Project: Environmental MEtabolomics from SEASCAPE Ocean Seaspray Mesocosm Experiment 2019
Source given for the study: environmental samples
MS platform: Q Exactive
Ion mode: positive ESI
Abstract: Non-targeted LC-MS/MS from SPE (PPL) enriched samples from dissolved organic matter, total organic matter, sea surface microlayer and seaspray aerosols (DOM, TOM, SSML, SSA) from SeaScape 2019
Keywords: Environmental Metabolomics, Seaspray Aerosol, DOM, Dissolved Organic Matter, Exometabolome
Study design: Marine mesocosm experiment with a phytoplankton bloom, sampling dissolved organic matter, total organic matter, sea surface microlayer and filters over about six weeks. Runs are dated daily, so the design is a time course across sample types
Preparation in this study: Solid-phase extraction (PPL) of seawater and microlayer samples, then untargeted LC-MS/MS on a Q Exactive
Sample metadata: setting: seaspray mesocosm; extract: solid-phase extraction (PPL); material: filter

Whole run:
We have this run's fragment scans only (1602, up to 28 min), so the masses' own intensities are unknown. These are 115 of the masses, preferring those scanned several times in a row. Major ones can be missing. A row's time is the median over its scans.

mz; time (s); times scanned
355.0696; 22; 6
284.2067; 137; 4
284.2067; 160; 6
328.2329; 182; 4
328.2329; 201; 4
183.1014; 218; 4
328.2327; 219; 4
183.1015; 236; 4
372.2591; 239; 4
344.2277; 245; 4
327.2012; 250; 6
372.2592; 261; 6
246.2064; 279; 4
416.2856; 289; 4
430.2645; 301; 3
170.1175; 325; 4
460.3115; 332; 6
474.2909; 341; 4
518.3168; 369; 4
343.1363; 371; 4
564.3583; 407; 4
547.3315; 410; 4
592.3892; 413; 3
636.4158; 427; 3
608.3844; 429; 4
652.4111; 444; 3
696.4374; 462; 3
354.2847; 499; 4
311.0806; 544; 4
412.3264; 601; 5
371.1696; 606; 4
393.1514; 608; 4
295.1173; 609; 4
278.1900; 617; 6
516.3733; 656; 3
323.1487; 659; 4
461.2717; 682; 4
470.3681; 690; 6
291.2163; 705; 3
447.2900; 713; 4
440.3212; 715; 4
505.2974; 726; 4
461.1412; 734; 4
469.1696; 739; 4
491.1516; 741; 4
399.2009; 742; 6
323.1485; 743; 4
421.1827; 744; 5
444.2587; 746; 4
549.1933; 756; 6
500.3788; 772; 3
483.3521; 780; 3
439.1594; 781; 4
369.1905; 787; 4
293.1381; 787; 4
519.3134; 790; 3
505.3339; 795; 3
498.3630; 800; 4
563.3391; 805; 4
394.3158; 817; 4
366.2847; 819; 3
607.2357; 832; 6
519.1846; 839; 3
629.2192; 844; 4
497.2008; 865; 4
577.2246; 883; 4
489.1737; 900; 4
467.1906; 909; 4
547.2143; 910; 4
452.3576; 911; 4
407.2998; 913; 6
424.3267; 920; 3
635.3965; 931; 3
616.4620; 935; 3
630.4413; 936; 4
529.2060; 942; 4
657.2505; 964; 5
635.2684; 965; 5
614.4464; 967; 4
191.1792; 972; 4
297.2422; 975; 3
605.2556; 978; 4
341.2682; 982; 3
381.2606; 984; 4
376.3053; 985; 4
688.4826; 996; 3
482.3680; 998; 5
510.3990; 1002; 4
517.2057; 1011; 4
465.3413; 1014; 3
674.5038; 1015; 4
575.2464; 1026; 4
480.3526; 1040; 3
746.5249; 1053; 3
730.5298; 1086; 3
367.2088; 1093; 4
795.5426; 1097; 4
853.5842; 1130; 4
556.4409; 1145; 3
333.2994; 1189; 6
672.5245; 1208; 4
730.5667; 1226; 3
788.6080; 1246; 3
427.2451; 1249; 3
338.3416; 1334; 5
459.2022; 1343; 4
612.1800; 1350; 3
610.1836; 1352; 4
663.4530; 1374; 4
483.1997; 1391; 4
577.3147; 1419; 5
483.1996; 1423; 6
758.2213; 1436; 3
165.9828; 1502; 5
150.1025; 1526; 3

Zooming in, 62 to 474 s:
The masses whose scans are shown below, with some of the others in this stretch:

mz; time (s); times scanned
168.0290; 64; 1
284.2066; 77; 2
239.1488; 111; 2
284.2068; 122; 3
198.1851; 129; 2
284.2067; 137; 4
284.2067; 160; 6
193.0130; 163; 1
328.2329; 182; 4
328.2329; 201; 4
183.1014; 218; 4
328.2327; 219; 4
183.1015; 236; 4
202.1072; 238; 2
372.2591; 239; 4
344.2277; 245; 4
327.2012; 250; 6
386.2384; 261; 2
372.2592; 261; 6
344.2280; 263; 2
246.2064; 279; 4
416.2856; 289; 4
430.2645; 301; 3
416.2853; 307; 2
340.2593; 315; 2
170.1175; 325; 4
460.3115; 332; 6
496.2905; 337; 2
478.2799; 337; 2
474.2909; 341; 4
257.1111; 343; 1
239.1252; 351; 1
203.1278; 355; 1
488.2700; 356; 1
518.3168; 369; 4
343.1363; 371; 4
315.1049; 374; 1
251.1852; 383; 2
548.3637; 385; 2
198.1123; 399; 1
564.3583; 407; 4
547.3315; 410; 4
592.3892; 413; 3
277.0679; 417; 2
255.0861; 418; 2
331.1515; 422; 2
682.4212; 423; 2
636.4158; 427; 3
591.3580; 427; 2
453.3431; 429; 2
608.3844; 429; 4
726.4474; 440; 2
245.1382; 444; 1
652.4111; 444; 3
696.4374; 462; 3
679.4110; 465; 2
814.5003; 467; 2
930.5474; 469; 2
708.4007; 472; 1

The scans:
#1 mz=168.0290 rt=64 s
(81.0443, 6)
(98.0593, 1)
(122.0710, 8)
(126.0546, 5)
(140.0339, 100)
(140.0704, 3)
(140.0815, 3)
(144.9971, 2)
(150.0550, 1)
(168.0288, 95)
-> C7H6NO4+; most likely C7H5NO4 as [M+H]+. No structure assigned. (p = 0.86).
Structure candidates for C7H5NO4 [M+H]+, most likely first: 2,6-Pyridinedicarboxylic acid, O=C(O)c1cccc(C(=O)O)n1 (0.13); Lutidinic acid, O=C(O)c1ccnc(C(=O)O)c1 (0.09); Dinicotinic acid, O=C(O)c1cncc(C(=O)O)c1 (0.04); 6-formyl-4-oxo-1H-pyridine-2-carboxylic acid, O=Cc1cc(=O)cc(C(=O)O)[nH]1 (0.04); not listed (0.70)
Peak formulas, by exact mass: m/z 168.0288 precursor; m/z 140.0339 C6H6NO3+ loss of CO

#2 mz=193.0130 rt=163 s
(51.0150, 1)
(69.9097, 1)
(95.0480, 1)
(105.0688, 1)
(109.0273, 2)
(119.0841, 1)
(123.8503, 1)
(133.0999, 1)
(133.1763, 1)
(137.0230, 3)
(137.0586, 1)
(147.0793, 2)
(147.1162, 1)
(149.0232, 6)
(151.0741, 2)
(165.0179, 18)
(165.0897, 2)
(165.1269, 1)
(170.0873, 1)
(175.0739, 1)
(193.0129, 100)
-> C9H5O5+; most likely C9H4O5 as [M+H]+. No structure assigned. (p = 0.74).
Structure candidates, most likely first: Trimellitic anhydride, O=C(O)c1ccc2c(c1)C(=O)OC2=O as [M+H]+ (0.07); 1,2,4-Benzenetricarboxylic acid, O=C(O)c1ccc(C(=O)O)c(C(=O)O)c1 as [M+H-H2O]+ (0.07); 3H-furo[3,4-f][1,2]benzodioxole-5,7-dione, O=C1OC(=O)c2cc3c(cc21)COO3 as [M+H]+ (0.07); 2-hydroxy-5,6-dioxo-1-benzofuran-3-carbaldehyde, O=Cc1c(O)oc2c1=CC(=O)C(=O)C=2 as [M+H]+ (0.06); 4-hydroxycyclohepta[c]furan-1,3,5-trione, O=C1OC(=O)c2c1cccc(=O)c2O as [M+H]+ (0.05); not listed (0.68)
Peak formulas, by exact mass: m/z 193.0129 precursor; m/z 165.0179 C8H5O4+ loss of CO; m/z 149.0232 C8H5O3+ loss of CO2; m/z 137.0230 C7H5O3+ loss of C2O2; m/z 109.0273 C6H5O2+ loss of C3O3

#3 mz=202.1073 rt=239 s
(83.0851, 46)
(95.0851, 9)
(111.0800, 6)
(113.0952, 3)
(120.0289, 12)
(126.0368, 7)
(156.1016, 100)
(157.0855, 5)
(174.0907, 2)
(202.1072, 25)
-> Ion formula C9H16NO4+; adduct and structure open. (p = 1.00). Class: Carboxylic acids and derivatives.
Peak formulas, by exact mass: m/z 202.1072 precursor; m/z 157.0855 C8H13O3+ loss of CH3NO; m/z 156.1016 C8H14NO2+ loss of CH2O2; m/z 120.0289 C3H6NO4+ loss of C6H10; m/z 111.0800 C7H11O+ loss of C2H5NO3; m/z 95.0851 C7H11+; m/z 83.0851 C6H11+

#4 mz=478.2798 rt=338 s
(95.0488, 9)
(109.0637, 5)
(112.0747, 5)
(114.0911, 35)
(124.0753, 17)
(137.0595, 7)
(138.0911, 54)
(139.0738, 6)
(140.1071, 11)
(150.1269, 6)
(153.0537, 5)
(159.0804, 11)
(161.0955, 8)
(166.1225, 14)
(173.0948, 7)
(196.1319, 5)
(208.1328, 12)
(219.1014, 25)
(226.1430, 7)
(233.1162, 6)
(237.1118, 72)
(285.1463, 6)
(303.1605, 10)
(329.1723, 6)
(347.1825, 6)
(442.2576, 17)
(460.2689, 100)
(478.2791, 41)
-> Ion formula C26H40NO7+; adduct and structure open. (p = 0.99).
Peak formulas, by exact mass: m/z 478.2791 precursor; m/z 460.2689 C26H38NO6+ loss of H2O; m/z 442.2576 C26H36NO5+ loss of 2 H2O; m/z 237.1118 C13H17O4+; m/z 233.1162 C14H17O3+; m/z 226.1430 C12H20NO3+; m/z 219.1014 C13H15O3+; m/z 208.1328 C12H18NO2+; m/z 196.1319 C11H18NO2+; m/z 173.0948 C12H13O+; m/z 166.1225 C10H16NO+; m/z 161.0955 C11H13O+; m/z 159.0804 C11H11O+; m/z 153.0537 C8H9O3+; m/z 150.1269 C10H16N+; m/z 140.1071 C8H14NO+; m/z 138.0911 C8H12NO+; m/z 137.0595 C8H9O2+; m/z 124.0753 C7H10NO+; m/z 114.0911 C6H12NO+; m/z 112.0747 C6H10NO+; m/z 109.0637 C7H9O+; m/z 95.0488 C6H7O+

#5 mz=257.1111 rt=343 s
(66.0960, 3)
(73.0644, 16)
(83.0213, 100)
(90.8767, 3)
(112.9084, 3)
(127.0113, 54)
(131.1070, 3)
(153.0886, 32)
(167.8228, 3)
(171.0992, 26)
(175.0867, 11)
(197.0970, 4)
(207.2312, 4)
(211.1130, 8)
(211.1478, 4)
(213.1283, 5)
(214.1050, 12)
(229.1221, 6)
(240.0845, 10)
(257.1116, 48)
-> C9H18N2NaO5+; most likely C9H18N2O5 as [M+Na]+. No structure assigned. (p = 0.95). Class: Carboxylic acids and derivatives.
Peak formulas, by exact mass: m/z 257.1116 precursor; m/z 240.0845 C9H15NNaO5+ loss of NH3; m/z 214.1050 C8H17NNaO4+ loss of HNCO; m/z 171.0992 C7H16NaO3+ loss of C2H2N2O2; m/z 153.0886 C7H14NaO2+; m/z 127.0113 C2H4N2NaO3+; m/z 73.0644 C4H9O+

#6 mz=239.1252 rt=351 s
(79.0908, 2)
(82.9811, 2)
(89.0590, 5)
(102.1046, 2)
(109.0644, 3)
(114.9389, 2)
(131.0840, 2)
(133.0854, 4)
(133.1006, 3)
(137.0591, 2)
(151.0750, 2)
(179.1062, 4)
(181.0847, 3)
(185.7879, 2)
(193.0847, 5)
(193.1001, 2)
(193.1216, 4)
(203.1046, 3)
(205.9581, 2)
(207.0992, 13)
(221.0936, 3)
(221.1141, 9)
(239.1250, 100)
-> Ion formula C11H20NaO4+; adduct and structure open. (p = 0.93).
Peak formulas, by exact mass: m/z 239.1250 precursor; m/z 221.1141 C11H18NaO3+ loss of H2O; m/z 207.0992 C10H16NaO3+ loss of CH4O; m/z 179.1062 C11H15O2+; m/z 151.0750 C9H11O2+; m/z 137.0591 C8H9O2+; m/z 133.1006 C10H13+; m/z 133.0854 C6H13O3+; m/z 109.0644 C7H9O+; m/z 89.0590 C4H9O2+

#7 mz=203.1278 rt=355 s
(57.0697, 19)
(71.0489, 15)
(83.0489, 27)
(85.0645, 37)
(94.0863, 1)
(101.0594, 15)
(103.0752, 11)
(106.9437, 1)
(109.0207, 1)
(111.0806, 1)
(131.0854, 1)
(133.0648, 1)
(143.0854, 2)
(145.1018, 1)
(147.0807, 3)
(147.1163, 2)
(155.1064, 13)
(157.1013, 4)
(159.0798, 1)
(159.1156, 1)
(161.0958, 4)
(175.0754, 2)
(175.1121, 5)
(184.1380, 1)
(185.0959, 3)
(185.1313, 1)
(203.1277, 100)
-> Ion formula C10H19O4+; adduct and structure open. (p = 1.00).
Peak formulas, by exact mass: m/z 203.1277 precursor; m/z 155.1064 C9H15O2+ loss of CH4O2; m/z 103.0752 C5H11O2+; m/z 101.0594 C5H9O2+; m/z 85.0645 C5H9O+; m/z 83.0489 C5H7O+; m/z 71.0489 C4H7O+; m/z 57.0697 C4H9+

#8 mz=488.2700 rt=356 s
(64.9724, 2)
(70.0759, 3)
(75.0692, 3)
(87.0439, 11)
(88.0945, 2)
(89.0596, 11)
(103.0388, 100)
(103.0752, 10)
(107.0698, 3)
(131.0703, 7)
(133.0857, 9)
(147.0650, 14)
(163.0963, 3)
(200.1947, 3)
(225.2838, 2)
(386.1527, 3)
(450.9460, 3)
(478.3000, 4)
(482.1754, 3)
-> C20H42NO12+; most likely C20H38O12 as [M+NH4]+. No structure assigned. (p = 0.95). Class: Carboxylic acids and derivatives.
Structure candidates for C20H38O12 [M+NH4]+, most likely first: COC(=O)CCOCCOCCOCCOCCOCCOCCOCCOCC(=O)O (0.25); CC(=O)OCCOCCOCCOCCOCCOCCOCCOCCOCC(=O)O (0.17); O=CCOCCOCCOCCOCCOCCOCCOCCOCCOCC(=O)O (in silico) (0.03); not listed (0.55)
Peak formulas, by exact mass: m/z 147.0650 C6H11O4+; m/z 133.0857 C6H13O3+; m/z 131.0703 C6H11O3+; m/z 103.0752 C5H11O2+; m/z 103.0388 C4H7O3+; m/z 89.0596 C4H9O2+; m/z 87.0439 C4H7O2+

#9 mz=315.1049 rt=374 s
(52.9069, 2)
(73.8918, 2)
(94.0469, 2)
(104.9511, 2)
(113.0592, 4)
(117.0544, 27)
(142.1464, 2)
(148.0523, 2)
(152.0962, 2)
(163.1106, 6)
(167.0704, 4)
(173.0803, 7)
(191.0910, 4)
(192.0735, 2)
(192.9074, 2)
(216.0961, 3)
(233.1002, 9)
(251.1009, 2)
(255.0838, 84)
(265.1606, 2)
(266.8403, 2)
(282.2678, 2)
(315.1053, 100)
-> C12H20NaO8+; most likely C12H20O8 as [M+Na]+. No structure assigned. (p = 0.97).
Structure candidates for C12H20O8 [M+Na]+, most likely first: [3-(2,3-diacetyloxypropoxy)-2-hydroxypropyl] acetate, CC(=O)OCC(O)COCC(COC(C)=O)OC(C)=O (0.33); CC(=O)OCC(COCC(CO)OC(C)=O)OC(C)=O (0.16); [2-(2,3-diacetyloxypropoxy)-3-hydroxypropyl] acetate, CC(=O)OCC(CO)OCC(COC(C)=O)OC(C)=O (0.09); [3-acetyloxy-2-(2-acetyloxy-1-methoxyethoxy)propyl] acetate, COC(COC(C)=O)OC(COC(C)=O)COC(C)=O (0.03); not listed (0.39)
Peak formulas, by exact mass: m/z 315.1053 precursor; m/z 255.0838 C10H16NaO6+ loss of C2H4O2; m/z 191.0910 C8H15O5+; m/z 173.0803 C8H13O4+; m/z 167.0704 C9H11O3+; m/z 163.1106 C11H15O+; m/z 117.0544 C5H9O3+; m/z 113.0592 C6H9O2+

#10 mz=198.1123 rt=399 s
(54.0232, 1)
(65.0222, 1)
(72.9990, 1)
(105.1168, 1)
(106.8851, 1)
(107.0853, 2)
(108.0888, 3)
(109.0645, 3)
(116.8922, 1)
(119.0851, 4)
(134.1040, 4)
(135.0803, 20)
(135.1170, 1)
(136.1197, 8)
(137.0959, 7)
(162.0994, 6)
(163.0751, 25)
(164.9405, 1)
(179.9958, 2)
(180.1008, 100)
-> C10H16NO3+; most likely C10H15NO3 as [M+H]+. No structure assigned. (p = 0.75).
Peak formulas, by exact mass: m/z 180.1008 C10H14NO2+ loss of H2O; m/z 163.0751 C10H11O2+ loss of H2O + NH3; m/z 137.0959 C9H13O+ loss of CH3NO2; m/z 135.0803 C9H11O+ loss of CH5NO2

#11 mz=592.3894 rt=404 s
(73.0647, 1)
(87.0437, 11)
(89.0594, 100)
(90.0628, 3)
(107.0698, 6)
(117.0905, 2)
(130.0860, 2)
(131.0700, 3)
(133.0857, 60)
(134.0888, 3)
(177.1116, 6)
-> C26H58NO13+; most likely C26H54O13 as [M+NH4]+. No structure assigned. (p = 0.76). Class: Organooxygen compounds.
Structure candidates for C26H54O13 [M+NH4]+, most likely first: CCOCCOCCOCCOCCOCCOCCOCCOCCOCCOCCOCCOCCO (0.43); OCCOCCOCCOCCOCCOCCCCOCCOCCOCCOCCOCCOCCO (0.05); not listed (0.52)
Peak formulas, by exact mass: m/z 177.1116 C8H17O4+; m/z 133.0857 C6H13O3+; m/z 107.0698 C4H11O3+; m/z 89.0594 C4H9O2+; m/z 87.0437 C4H7O2+

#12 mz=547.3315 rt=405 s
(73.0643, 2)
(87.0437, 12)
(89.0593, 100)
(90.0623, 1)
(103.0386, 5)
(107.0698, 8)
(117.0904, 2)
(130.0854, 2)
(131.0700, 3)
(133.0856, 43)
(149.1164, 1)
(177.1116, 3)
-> Likely dodecaethylene glycol, OCCOCCOCCOCCOCCOCCOCCOCCOCCOCCOCCOCCO (C24H50O13, [M+H]+). (p = 0.84). Class: Organooxygen compounds.
Structure candidates for C24H50O13 [M+H]+, most likely first: dodecaethylene glycol, OCCOCCOCCOCCOCCOCCOCCOCCOCCOCCOCCOCCO (0.84); not listed (0.16)
Peak formulas, by exact mass: m/z 133.0856 C6H13O3+ (*CCOCCOCCO); m/z 107.0698 C4H11O3+ (*OCCOCCO); m/z 103.0386 C4H7O3+; m/z 89.0593 C4H9O2+ (*CCOCCO); m/z 87.0437 C4H7O2+

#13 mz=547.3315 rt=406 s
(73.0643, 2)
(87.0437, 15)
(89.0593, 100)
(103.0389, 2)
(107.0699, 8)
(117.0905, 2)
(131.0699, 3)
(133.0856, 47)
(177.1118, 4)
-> Likely dodecaethylene glycol, OCCOCCOCCOCCOCCOCCOCCOCCOCCOCCOCCOCCO (C24H50O13, [M+H]+). (p = 0.84). Class: Organooxygen compounds.
Structure candidates for C24H50O13 [M+H]+, most likely first: dodecaethylene glycol, OCCOCCOCCOCCOCCOCCOCCOCCOCCOCCOCCOCCO (0.84); not listed (0.16)
Peak formulas, by exact mass: m/z 133.0856 C6H13O3+ (*CCOCCOCCO); m/z 107.0699 C4H11O3+ (*OCCOCCO); m/z 89.0593 C4H9O2+ (*CCOCCO); m/z 87.0437 C4H7O2+

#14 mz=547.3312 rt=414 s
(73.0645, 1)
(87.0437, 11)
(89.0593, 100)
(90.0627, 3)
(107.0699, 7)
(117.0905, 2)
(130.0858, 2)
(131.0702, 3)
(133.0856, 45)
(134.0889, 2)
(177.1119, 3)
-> Likely dodecaethylene glycol, OCCOCCOCCOCCOCCOCCOCCOCCOCCOCCOCCOCCO (C24H50O13, [M+H]+). (p = 0.84). Class: Organooxygen compounds.
Structure candidates for C24H50O13 [M+H]+, most likely first: dodecaethylene glycol, OCCOCCOCCOCCOCCOCCOCCOCCOCCOCCOCCOCCO (0.84); not listed (0.16)
Peak formulas, by exact mass: m/z 133.0856 C6H13O3+ (*CCOCCOCCO); m/z 107.0699 C4H11O3+ (*OCCOCCO); m/z 89.0593 C4H9O2+ (*CCOCCO); m/z 87.0437 C4H7O2+

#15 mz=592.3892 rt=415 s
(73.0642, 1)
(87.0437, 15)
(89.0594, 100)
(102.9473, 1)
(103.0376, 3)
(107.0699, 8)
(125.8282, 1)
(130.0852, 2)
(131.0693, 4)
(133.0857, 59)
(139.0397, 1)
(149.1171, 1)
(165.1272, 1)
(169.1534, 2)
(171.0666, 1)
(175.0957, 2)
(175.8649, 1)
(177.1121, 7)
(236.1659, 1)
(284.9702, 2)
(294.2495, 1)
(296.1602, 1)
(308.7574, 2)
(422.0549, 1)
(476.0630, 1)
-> C26H58NO13+; most likely C26H54O13 as [M+NH4]+. No structure assigned. (p = 0.75). Class: Organooxygen compounds.
Structure candidates for C26H54O13 [M+NH4]+, most likely first: CCOCCOCCOCCOCCOCCOCCOCCOCCOCCOCCOCCOCCO (0.43); OCCOCCOCCOCCOCCOCCCCOCCOCCOCCOCCOCCOCCO (0.05); not listed (0.52)
Peak formulas, by exact mass: m/z 177.1121 C8H17O4+; m/z 133.0857 C6H13O3+; m/z 107.0699 C4H11O3+; m/z 89.0594 C4H9O2+; m/z 87.0437 C4H7O2+

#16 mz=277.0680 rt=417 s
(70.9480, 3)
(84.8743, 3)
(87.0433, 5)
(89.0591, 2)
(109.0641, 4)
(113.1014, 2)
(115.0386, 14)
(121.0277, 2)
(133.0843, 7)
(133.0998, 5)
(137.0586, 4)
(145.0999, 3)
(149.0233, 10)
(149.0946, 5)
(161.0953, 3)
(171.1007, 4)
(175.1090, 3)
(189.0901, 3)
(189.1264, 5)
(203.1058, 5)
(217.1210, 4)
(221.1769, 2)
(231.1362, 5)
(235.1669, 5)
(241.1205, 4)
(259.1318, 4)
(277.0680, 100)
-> Ion formula C12H14NaO6+; adduct and structure open. This ion alone may not settle the call.

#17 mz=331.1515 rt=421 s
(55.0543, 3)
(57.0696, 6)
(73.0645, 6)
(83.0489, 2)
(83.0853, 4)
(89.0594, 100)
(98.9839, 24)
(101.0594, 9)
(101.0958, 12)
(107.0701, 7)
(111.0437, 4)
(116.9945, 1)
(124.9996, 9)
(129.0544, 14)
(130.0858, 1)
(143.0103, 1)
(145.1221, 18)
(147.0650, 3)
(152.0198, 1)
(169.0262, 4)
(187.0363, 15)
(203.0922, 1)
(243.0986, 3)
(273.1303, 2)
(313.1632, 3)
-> C12H28O8P+; most likely C12H27O8P as [M+H]+. No structure assigned. (p = 0.98). Class: Organic phosphoric acids and derivatives.
Structure candidates for C12H27O8P [M+H]+, most likely first: CCCCOCCOCCOP(=O)(O)OCCOCCO (in silico) (0.19); CCCCOCCOCCOCCOCCOP(=O)(O)O (0.03); not listed (0.78)
Peak formulas, by exact mass: m/z 187.0363 C4H12O6P+; m/z 145.1221 C8H17O2+; m/z 129.0544 C6H9O3+; m/z 124.9996 C2H6O4P+; m/z 111.0437 C6H7O2+; m/z 107.0701 C4H11O3+; m/z 101.0958 C6H13O+; m/z 101.0594 C5H9O2+; m/z 98.9839 H4O4P+; m/z 89.0594 C4H9O2+; m/z 83.0853 C6H11+; m/z 73.0645 C4H9O+; m/z 57.0696 C4H9+

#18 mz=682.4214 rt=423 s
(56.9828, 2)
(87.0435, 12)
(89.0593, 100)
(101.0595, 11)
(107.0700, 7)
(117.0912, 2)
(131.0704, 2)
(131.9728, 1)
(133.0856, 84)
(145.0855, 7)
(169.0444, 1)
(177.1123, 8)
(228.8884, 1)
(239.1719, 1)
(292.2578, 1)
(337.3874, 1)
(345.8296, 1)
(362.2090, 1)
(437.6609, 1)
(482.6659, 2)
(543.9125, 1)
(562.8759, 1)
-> C29H64NO16+; most likely C29H60O16 as [M+NH4]+. No structure assigned. (p = 0.79).
Structure candidates for C29H60O16 [M+NH4]+, most likely first: OCCOCCOCCOCCOCCOCCOCCOCC(O)COCCOCCOCCOCCOCCOCCO (in silico) (0.09); COC(O)COCCOCCOCCOCCOCCOCCOCCOCCOCCOCCOCCOCCOCCO (0.05); OCCOCCOCCOCCOCCOCCOCC(O)CC(O)COCCOCCOCCOCCOCCOCCO (in silico) (0.03); not listed (0.83)
Peak formulas, by exact mass: m/z 177.1123 C8H17O4+; m/z 145.0855 C7H13O3+; m/z 133.0856 C6H13O3+; m/z 107.0700 C4H11O3+; m/z 101.0595 C5H9O2+; m/z 89.0593 C4H9O2+; m/z 87.0435 C4H7O2+

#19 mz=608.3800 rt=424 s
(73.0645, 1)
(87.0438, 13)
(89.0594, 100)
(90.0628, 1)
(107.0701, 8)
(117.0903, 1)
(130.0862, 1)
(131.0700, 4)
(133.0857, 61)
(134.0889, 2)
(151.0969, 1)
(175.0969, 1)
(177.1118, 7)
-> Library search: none. Candidate ion formulas, none certain: C33H54NO9+ 0.14. By mass alone: 133.0857 C6H13O3+, 107.0701 C4H11O3+, 89.0594 C4H9O2+, 87.0438 C4H7O2+.

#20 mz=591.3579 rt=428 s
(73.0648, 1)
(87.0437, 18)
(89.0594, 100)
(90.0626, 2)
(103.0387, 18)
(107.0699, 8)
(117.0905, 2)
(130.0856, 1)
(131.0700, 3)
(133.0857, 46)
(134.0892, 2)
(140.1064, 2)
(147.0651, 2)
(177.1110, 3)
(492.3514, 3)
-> [M+H]+ of C26H54O14. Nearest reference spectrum HO-PEG13-OH, OCCOCCOCCOCCOCCOCCOCCOCCOCCOCCOCCOCCOCCO; the fit is partial, so an isomer is as likely.
Peak formulas, by exact mass: m/z 177.1110 C8H17O4+; m/z 133.0857 C6H13O3+; m/z 131.0700 C6H11O3+; m/z 117.0905 C6H13O2+; m/z 89.0594 C4H9O2+; m/z 87.0437 C4H7O2+

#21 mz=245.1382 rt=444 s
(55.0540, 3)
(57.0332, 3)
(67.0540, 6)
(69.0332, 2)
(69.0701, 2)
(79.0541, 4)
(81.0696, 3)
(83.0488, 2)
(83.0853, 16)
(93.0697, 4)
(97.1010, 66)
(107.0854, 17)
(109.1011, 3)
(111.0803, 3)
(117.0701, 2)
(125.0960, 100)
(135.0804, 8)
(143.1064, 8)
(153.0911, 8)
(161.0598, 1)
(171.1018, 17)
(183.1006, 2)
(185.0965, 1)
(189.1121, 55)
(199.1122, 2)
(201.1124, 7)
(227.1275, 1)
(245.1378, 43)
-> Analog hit: Diethyl 2-methyl-3-oxosuccinate | CCOC(=O)C(=O)C(C)C(=O)OCC | [M+H]+ | delta +42.0470 | +C3H6. (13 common, 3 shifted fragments) So [M+H]+ of C12H20O5. The scaffold is a hypothesis.
Peak formulas, by exact mass: m/z 245.1378 precursor; m/z 189.1121 C9H17O4+ loss of C3H4O; m/z 171.1018 C9H15O3+ loss of C3H6O2; m/z 153.0911 C9H13O2+ loss of C3H8O3; m/z 135.0804 C9H11O+; m/z 125.0960 C8H13O+; m/z 111.0803 C7H11O+; m/z 109.1011 C8H13+; m/z 107.0854 C8H11+; m/z 97.1010 C7H13+; m/z 93.0697 C7H9+; m/z 83.0853 C6H11+; m/z 81.0696 C6H9+; m/z 79.0541 C6H7+; m/z 69.0701 C5H9+; m/z 69.0332 C4H5O+; m/z 67.0540 C5H7+; m/z 57.0332 C3H5O+; m/z 55.0540 C4H7+

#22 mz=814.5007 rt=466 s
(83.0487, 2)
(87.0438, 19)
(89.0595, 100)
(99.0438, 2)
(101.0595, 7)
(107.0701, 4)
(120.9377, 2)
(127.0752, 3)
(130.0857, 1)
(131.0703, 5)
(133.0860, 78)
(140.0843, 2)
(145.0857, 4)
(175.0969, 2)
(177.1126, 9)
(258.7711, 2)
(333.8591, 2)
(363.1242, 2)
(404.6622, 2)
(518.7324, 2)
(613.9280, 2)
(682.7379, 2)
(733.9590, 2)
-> C35H76NO19+; most likely C35H72O19 as [M+NH4]+. No structure assigned. (p = 0.90).
Structure candidates for C35H72O19 [M+NH4]+, most likely first: OCCOCCOCCOCCOCCOCCOCCOCCOCCOCCOCCOCCOCCOCCOCCOCCOCC(O)CO (in silico) (0.08); OCCOCCOCCOCCOCC(COCCOCCOCCO)(COCCOCCOCCOCCO)COCCOCCOCCOCCO (0.05); not listed (0.87)
Peak formulas, by exact mass: m/z 177.1126 C8H17O4+; m/z 145.0857 C7H13O3+; m/z 133.0860 C6H13O3+; m/z 131.0703 C6H11O3+; m/z 107.0701 C4H11O3+; m/z 101.0595 C5H9O2+; m/z 89.0595 C4H9O2+; m/z 87.0438 C4H7O2+

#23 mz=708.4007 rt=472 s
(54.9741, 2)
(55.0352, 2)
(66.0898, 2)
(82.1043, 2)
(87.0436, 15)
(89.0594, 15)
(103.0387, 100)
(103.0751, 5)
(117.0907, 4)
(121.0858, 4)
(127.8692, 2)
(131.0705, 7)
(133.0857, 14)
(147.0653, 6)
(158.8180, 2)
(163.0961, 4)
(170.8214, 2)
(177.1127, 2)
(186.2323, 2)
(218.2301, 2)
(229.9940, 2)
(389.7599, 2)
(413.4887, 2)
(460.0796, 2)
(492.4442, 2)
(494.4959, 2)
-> C30H62NO17+; most likely C30H58O17 as [M+NH4]+. No structure assigned. (p = 0.92). Class: Carboxylic acids and derivatives.
Structure candidates for C30H58O17 [M+NH4]+, most likely first: COC(=O)CCOCCOCCOCCOCCOCCOCCOCCOCCOCCOCCOCCOCCOCC(=O)O (0.30); COC(=O)COCCOCCOCCOCCOCCOCCOCCOCCOCCOCCOCCOCCOCC(=O)OC (0.09); CC(=O)OCCOCCOCCOCCOCCOCCOCCOCCOCCOCCOCCOCCOCCOCC(=O)O (in silico) (0.06); not listed (0.55)
Peak formulas, by exact mass: m/z 147.0653 C6H11O4+; m/z 133.0857 C6H13O3+; m/z 131.0705 C6H11O3+; m/z 121.0858 C5H13O3+; m/z 117.0907 C6H13O2+; m/z 103.0751 C5H11O2+; m/z 103.0387 C4H7O3+; m/z 89.0594 C4H9O2+; m/z 87.0436 C4H7O2+

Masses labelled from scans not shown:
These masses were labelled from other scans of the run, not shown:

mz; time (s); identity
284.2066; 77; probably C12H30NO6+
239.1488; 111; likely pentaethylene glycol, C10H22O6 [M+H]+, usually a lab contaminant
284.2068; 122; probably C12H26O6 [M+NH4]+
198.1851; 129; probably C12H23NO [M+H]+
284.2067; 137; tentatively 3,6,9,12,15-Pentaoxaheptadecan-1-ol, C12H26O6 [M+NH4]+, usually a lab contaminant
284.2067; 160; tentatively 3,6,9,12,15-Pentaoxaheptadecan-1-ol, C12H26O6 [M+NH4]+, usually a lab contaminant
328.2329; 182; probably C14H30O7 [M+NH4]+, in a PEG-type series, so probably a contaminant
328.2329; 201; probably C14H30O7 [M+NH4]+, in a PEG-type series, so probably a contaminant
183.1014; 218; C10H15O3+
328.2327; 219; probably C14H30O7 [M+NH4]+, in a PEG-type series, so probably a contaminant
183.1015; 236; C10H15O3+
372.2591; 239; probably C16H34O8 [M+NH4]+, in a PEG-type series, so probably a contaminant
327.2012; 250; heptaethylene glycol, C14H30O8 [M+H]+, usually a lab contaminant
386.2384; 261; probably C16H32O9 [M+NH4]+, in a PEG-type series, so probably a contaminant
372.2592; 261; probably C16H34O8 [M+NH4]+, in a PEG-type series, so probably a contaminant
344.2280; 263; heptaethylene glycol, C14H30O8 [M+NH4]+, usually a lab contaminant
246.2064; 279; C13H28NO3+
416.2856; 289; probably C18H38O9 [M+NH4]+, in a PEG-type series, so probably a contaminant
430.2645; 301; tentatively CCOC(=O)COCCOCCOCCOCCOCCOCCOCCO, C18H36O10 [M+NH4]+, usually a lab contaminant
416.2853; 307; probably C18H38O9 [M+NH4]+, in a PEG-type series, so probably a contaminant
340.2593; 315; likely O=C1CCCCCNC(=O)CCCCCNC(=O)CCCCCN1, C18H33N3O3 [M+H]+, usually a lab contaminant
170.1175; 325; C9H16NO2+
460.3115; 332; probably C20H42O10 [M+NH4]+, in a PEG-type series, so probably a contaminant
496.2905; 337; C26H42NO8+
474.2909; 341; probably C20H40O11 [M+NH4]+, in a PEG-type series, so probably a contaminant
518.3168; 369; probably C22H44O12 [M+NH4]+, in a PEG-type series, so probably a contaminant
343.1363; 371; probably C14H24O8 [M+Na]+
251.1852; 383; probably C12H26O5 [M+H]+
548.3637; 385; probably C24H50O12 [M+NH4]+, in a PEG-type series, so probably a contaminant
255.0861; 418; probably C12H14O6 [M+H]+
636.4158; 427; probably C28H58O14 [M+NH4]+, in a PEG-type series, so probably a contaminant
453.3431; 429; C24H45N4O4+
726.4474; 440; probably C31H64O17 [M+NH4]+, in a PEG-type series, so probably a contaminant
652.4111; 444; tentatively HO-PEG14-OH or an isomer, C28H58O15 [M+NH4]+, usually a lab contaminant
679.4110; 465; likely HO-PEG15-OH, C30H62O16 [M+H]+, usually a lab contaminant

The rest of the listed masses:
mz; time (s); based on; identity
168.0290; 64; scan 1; probably C7H5NO4 [M+H]+
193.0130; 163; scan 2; probably C9H4O5 [M+H]+
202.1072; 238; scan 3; C9H16NO4+
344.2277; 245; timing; probably [M+NH4]+ of the molecule that gives 327.2012 (heptaethylene glycol), usually a lab contaminant
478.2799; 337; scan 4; C26H40NO7+
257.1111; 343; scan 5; probably C9H18N2O5 [M+Na]+
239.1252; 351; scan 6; C11H20NaO4+
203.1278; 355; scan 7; C10H19O4+
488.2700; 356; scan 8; probably C20H38O12 [M+NH4]+
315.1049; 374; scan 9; probably C12H20O8 [M+Na]+
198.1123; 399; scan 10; probably C10H15NO3 [M+H]+
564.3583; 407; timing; probably [M+NH4]+ of the molecule that gives 547.3315 (likely dodecaethylene glycol), usually a lab contaminant
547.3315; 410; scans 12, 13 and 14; likely dodecaethylene glycol, C24H50O13 [M+H]+, usually a lab contaminant
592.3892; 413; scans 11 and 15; probably C26H54O13 [M+NH4]+, in a PEG-type series, so probably a contaminant
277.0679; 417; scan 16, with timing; probably [M+Na]+ of the molecule that gives 255.0861 (C12H14O6)
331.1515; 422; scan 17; probably C12H27O8P [M+H]+
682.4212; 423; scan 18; probably C29H60O16 [M+NH4]+, in a PEG-type series, so probably a contaminant
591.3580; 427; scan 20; tentatively HO-PEG13-OH or an isomer, C26H54O14 [M+H]+, usually a lab contaminant
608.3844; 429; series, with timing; probably [M+NH4]+ of the molecule that gives 591.3580 (tentatively HO-PEG13-OH or an isomer), usually a lab contaminant
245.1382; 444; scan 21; probably C12H20O5 [M+H]+
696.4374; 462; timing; probably [M+NH4]+ of the molecule that gives 679.4110 (likely HO-PEG15-OH), usually a lab contaminant
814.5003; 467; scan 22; probably C35H72O19 [M+NH4]+, in a PEG-type series, so probably a contaminant
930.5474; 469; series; likely an ethoxylated polymer, one of a series 44.026 Da apart in neutral mass
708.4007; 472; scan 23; probably C30H58O17 [M+NH4]+

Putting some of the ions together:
- At 250 s, 2 masses probably come from one molecule, heptaethylene glycol (C14H30O8), usually a lab contaminant: 327.2012 [M+H]+ and 344.2277 [M+NH4]+.
- At 410 s, 2 masses probably come from one molecule, likely dodecaethylene glycol (C24H50O13), usually a lab contaminant: 547.3315 [M+H]+ and 564.3583 [M+NH4]+.
- At 418 s, 2 masses probably come from one molecule, C12H14O6: 255.0861 [M+H]+ and 277.0679 [M+Na]+.
- At 427 s, 2 masses probably come from one molecule, tentatively HO-PEG13-OH or an isomer (C26H54O14), usually a lab contaminant: 591.3580 [M+H]+ and 608.3844 [M+NH4]+.
- At 465 s, 2 masses probably come from one molecule, likely HO-PEG15-OH (C30H62O16), usually a lab contaminant: 679.4110 [M+H]+ and 696.4374 [M+NH4]+.